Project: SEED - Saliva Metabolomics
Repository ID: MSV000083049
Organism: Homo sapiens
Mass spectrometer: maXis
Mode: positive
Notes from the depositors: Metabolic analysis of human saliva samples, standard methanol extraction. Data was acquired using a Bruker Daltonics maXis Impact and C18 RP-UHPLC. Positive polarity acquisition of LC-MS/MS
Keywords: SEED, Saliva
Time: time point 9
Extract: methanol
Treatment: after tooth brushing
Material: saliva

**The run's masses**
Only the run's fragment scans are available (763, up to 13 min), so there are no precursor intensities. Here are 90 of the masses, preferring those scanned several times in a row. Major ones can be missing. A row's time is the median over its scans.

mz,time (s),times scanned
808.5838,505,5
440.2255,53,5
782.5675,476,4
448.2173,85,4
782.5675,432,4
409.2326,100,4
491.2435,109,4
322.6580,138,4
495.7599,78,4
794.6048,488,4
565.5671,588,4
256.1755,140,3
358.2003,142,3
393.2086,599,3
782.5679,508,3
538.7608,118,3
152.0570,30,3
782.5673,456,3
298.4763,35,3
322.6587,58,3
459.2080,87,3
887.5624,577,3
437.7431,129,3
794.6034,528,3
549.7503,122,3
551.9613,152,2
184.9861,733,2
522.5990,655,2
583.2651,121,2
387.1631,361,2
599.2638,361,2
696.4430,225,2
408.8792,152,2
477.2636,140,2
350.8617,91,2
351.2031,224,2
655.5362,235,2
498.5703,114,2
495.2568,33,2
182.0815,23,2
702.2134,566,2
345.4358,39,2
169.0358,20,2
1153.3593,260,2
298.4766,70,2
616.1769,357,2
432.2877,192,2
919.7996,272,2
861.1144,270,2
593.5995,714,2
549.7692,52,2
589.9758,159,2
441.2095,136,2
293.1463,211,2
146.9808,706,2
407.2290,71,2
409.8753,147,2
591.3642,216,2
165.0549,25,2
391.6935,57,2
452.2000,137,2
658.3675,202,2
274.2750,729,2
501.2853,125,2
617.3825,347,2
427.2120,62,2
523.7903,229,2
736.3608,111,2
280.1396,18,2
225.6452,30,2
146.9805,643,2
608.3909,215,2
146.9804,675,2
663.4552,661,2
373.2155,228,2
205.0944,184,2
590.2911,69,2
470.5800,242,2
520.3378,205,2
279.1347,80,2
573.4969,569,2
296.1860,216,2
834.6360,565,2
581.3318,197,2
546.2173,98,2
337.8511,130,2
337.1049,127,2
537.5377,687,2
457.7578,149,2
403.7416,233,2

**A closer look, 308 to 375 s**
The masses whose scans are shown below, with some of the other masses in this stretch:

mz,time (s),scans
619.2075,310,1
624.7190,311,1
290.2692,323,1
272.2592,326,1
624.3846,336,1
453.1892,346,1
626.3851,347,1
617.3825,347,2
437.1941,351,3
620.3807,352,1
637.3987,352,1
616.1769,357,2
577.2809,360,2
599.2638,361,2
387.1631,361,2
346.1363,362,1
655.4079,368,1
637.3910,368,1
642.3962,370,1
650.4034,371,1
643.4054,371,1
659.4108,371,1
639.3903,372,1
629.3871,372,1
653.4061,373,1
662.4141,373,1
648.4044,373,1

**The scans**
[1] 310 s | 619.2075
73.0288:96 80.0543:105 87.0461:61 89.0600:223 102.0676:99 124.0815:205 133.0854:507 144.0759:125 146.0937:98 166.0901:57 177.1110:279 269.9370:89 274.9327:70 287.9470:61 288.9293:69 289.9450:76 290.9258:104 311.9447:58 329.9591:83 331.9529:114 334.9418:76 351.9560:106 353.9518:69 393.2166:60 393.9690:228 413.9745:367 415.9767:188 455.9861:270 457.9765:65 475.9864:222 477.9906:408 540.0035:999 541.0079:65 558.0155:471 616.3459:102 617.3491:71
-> Small ions: 89.0600 C4H9O2+, 73.0288 C3H5O2+. Possible markers: 89.0600 (polyethylene glycol unit). No confident formula. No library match.

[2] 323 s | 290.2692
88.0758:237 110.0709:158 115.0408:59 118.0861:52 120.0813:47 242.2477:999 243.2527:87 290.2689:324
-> Tentative composition C16H36NO3+.
Chance of each structure for C16H36NO3 [M]+:
- dodecyl-hydroxy-bis(2-hydroxyethyl)azanium, CCCCCCCCCCCC[N+](O)(CCO)CCO 0.43
- something else 0.57
Fragment ions:
- m/z 88.0758 C4H10NO+
- m/z 118.0861 C5H12NO2+
- m/z 242.2477 C15H32NO+
- m/z 290.2689 C16H36NO3+ precursor

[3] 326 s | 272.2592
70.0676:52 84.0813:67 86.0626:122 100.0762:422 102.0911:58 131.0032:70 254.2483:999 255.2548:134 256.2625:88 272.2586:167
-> C16H34NO2+; most likely C16H33NO2 as [M+H]+. No structure assigned.
Chance of each structure for C16H33NO2 [M+H]+:
- CCCCCCCCCCCCN1CCOC(O)C1 (in silico) 0.11
- something else 0.89
Fragment ions:
- m/z 84.0813 C5H10N+
- m/z 100.0762 C5H10NO+
- m/z 102.0911 C5H12NO+
- m/z 254.2483 C16H32NO+
- m/z 272.2586 C16H34NO2+ precursor

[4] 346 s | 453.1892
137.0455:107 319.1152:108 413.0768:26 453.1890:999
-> Tentative composition C24H30NaO7+.
Fragment ions:
- m/z 137.0455 C4H9O5+
- m/z 319.1152 C15H20NaO6+
- m/z 453.1890 C24H30NaO7+ precursor

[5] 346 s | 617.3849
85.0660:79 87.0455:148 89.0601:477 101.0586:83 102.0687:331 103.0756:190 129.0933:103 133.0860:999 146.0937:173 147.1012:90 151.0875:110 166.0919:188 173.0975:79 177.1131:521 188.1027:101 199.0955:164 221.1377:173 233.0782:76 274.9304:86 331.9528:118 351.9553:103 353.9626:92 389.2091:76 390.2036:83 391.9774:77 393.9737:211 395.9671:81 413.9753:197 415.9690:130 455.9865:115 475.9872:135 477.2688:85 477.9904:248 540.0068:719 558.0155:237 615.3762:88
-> Small ions: 151.0875 C8H11N2O+, 103.0756 C5H11O2+, 89.0601 C4H9O2+. Possible markers: 89.0601 (polyethylene glycol unit). No confident formula. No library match.

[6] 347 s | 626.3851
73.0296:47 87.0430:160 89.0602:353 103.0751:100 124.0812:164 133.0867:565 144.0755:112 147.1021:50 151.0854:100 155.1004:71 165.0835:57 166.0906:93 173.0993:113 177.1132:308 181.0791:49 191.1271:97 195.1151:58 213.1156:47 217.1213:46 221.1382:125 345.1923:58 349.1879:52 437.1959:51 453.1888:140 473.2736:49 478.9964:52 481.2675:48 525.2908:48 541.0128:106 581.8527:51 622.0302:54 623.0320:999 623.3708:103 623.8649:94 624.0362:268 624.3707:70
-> Small ions: 147.1021 C7H15O3+, 133.0867 C6H13O3+, 89.0602 C4H9O2+. Possible markers: 133.0867 (polyethylene glycol unit), 89.0602 (polyethylene glycol unit). No confident formula. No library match.

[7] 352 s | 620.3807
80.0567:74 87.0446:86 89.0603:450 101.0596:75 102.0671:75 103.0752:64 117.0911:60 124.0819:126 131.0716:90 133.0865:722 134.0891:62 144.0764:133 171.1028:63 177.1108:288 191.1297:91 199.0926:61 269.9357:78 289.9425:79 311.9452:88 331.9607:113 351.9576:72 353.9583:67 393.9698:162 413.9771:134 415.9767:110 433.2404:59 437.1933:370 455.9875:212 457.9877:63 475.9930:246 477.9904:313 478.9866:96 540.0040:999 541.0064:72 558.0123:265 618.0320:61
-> Small ions: 171.1028 C9H15O3+, 144.0764 C5H10N3O2+, 133.0865 C6H13O3+, 89.0603 C4H9O2+, 87.0446 C4H7O2+. Possible markers: 133.0865 (polyethylene glycol unit), 89.0603 (polyethylene glycol unit). No confident formula. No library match.

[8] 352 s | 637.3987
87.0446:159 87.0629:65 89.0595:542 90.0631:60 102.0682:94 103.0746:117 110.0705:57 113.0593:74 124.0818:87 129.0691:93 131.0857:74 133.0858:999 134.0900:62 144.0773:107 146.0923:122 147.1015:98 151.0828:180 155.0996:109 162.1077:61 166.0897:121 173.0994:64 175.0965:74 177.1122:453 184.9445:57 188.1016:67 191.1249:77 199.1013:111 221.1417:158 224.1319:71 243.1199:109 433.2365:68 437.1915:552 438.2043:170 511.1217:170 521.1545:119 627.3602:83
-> Small ions: 146.0923 C5H12N3O2+, 131.0857 C10H11+, 89.0595 C4H9O2+, 87.0446 C4H7O2+. Possible markers: 89.0595 (polyethylene glycol unit). No confident formula. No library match.

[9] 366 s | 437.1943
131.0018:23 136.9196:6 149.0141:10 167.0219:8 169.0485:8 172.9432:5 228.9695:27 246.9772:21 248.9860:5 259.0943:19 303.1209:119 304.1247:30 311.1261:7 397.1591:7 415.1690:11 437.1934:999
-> C24H30NaO6+; most likely C24H30O6 as [M+Na]+. No structure assigned.
Chance of each structure for C24H30O6 [M+Na]+:
- Dimethyldibenzylidene sorbitol, Cc1ccc(C2OC3COC(c4ccc(C)c(C)c4)OC3C(C(O)CO)O2)cc1C 0.07
- CCc1ccc(C2OC3COC(c4ccc(CC)cc4)OC3C(C(O)CO)O2)cc1 0.06
- Cc1ccc(C2OCC(C3OC(c4ccc(C)c(C)c4)OC3C(O)CO)O2)cc1C 0.05
- Cc1ccc(C2OC3COC(c4ccc(C)cc4C)OC3C(C(O)CO)O2)c(C)c1 0.05
- something else 0.77
Fragment ions:
- m/z 259.0943 C13H16NaO4+
- m/z 303.1209 C15H20NaO5+
- m/z 311.1261 C17H20NaO4+
- m/z 437.1934 C24H30NaO6+ precursor

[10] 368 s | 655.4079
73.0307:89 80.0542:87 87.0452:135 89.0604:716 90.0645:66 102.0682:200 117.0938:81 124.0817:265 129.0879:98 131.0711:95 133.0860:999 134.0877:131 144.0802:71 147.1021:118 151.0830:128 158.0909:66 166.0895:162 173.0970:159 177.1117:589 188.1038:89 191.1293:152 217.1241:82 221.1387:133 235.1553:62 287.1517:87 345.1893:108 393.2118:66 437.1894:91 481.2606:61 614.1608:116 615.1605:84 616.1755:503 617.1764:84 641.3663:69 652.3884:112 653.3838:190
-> Small ions: 147.1021 C7H15O3+, 131.0711 C6H11O3+, 89.0604 C4H9O2+. Possible markers: 89.0604 (polyethylene glycol unit). No confident formula. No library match.

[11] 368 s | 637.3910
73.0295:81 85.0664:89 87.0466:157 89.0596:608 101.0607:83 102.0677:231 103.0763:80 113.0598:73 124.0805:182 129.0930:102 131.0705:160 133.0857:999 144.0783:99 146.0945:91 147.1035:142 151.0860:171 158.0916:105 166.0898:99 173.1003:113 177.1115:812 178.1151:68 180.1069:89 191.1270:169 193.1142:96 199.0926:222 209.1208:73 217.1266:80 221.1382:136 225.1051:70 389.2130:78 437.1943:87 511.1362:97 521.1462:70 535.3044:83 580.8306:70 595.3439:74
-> Small ions: 131.0705 C6H11O3+, 103.0763 C5H11O2+, 89.0596 C4H9O2+. Possible markers: 89.0596 (polyethylene glycol unit). No confident formula. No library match.

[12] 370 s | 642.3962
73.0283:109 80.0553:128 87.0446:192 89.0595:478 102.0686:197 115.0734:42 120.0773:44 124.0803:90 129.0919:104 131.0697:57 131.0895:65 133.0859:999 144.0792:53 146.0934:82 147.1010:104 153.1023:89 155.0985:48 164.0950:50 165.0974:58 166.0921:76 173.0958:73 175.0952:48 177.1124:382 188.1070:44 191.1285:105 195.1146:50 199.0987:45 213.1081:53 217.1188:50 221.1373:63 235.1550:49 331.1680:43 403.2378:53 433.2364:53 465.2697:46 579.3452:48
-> Small ions: 129.0919 C7H13O2+, 89.0595 C4H9O2+, 87.0446 C4H7O2+, 73.0283 C3H5O2+. Possible markers: 89.0595 (polyethylene glycol unit). No confident formula. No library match.

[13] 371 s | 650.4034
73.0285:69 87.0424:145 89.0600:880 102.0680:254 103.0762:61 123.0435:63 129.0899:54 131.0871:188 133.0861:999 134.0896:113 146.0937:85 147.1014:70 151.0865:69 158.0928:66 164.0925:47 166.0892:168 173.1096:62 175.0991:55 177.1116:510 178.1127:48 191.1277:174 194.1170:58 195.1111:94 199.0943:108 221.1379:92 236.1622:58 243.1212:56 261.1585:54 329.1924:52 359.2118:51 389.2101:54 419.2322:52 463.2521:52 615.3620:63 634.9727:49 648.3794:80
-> Tentative composition C32H61NO10P+. This scan alone may not settle the call.
Fragment ions:
- m/z 73.0285 C3H5O2+
- m/z 89.0600 C4H9O2+
- m/z 103.0762 C5H11O2+
- m/z 123.0435 C7H7O2+
- m/z 133.0861 C6H13O3+
- m/z 147.1014 C7H15O3+
- m/z 164.0925 C6H14NO4+
- m/z 177.1116 C8H17O4+
- m/z 191.1277 C9H19O4+
- m/z 194.1170 C11H16NO2+
- m/z 221.1379 C10H21O5+
- m/z 389.2101 C19H34O6P+

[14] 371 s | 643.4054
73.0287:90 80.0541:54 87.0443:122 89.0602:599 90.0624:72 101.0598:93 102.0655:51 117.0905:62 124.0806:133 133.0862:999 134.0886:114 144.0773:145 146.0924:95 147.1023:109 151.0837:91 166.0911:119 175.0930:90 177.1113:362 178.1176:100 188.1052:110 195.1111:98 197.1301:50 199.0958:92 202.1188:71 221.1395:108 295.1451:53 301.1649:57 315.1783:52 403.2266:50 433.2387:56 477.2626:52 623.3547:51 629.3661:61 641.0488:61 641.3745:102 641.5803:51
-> Small ions: 147.1023 C7H15O3+, 146.0924 C5H12N3O2+, 133.0862 C6H13O3+, 101.0598 C5H9O2+, 89.0602 C4H9O2+, 87.0443 C4H7O2+, 73.0287 C3H5O2+. Possible markers: 133.0862 (polyethylene glycol unit), 89.0602 (polyethylene glycol unit). No confident formula. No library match.

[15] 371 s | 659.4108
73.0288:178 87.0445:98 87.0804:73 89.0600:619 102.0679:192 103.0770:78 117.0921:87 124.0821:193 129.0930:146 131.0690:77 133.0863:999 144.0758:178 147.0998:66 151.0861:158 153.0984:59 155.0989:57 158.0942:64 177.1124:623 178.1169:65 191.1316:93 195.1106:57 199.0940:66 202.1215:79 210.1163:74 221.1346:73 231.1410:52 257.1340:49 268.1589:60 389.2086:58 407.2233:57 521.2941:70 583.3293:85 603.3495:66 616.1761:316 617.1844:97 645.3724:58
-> Small ions: 133.0863 C6H13O3+, 89.0600 C4H9O2+, 87.0445 C4H7O2+, 73.0288 C3H5O2+. Possible markers: 133.0863 (polyethylene glycol unit), 89.0600 (polyethylene glycol unit). No confident formula. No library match.

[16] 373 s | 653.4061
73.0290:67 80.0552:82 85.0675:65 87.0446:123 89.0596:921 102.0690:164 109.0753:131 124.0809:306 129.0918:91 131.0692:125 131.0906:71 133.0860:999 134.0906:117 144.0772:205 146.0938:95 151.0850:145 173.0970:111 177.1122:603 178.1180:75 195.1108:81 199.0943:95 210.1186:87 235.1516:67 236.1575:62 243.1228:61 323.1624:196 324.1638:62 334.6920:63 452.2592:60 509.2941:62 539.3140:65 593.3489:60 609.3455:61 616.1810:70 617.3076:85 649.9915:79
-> Small ions: 129.0918 C7H13O2+, 89.0596 C4H9O2+, 87.0446 C4H7O2+, 73.0290 C3H5O2+. Possible markers: 89.0596 (polyethylene glycol unit). No confident formula. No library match.

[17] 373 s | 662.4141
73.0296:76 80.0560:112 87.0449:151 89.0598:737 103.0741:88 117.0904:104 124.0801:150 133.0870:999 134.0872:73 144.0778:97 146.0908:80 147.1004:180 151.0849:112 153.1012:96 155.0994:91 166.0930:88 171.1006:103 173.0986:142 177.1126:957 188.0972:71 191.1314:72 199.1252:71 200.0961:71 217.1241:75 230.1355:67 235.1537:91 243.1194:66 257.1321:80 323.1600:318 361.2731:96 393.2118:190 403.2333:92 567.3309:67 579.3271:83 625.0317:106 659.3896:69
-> Small ions: 133.0870 C6H13O3+, 89.0598 C4H9O2+, 87.0449 C4H7O2+. Possible markers: 133.0870 (polyethylene glycol unit), 89.0598 (polyethylene glycol unit). No confident formula. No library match.

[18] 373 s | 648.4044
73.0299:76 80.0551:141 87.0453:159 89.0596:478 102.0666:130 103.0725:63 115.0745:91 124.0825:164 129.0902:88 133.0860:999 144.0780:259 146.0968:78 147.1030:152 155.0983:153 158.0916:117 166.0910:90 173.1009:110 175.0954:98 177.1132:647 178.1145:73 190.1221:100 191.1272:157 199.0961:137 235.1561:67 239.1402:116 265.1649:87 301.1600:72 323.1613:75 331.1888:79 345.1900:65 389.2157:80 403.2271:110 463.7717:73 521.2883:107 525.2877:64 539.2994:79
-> Small ions: 146.0968 C10H12N+, 89.0596 C4H9O2+. Possible markers: 89.0596 (polyethylene glycol unit). No confident formula. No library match.

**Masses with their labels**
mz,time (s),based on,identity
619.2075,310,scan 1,no label
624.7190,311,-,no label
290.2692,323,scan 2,tentatively C16H36NO3+
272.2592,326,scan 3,probably C16H33NO2 [M+H]+
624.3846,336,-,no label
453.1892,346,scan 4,tentatively C24H30NaO7+
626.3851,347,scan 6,no label
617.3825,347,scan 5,no label
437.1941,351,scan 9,probably C24H30O6 [M+Na]+
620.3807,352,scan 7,no label
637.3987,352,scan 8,no label
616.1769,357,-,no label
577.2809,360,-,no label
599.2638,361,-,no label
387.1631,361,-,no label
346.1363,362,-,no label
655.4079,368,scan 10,no label
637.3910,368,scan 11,no label
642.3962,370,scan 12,no label
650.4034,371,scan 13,tentatively C32H61NO10P+
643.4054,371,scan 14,no label
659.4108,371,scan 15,no label
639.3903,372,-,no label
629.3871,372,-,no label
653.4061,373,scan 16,no label
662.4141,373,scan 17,no label
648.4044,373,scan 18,no label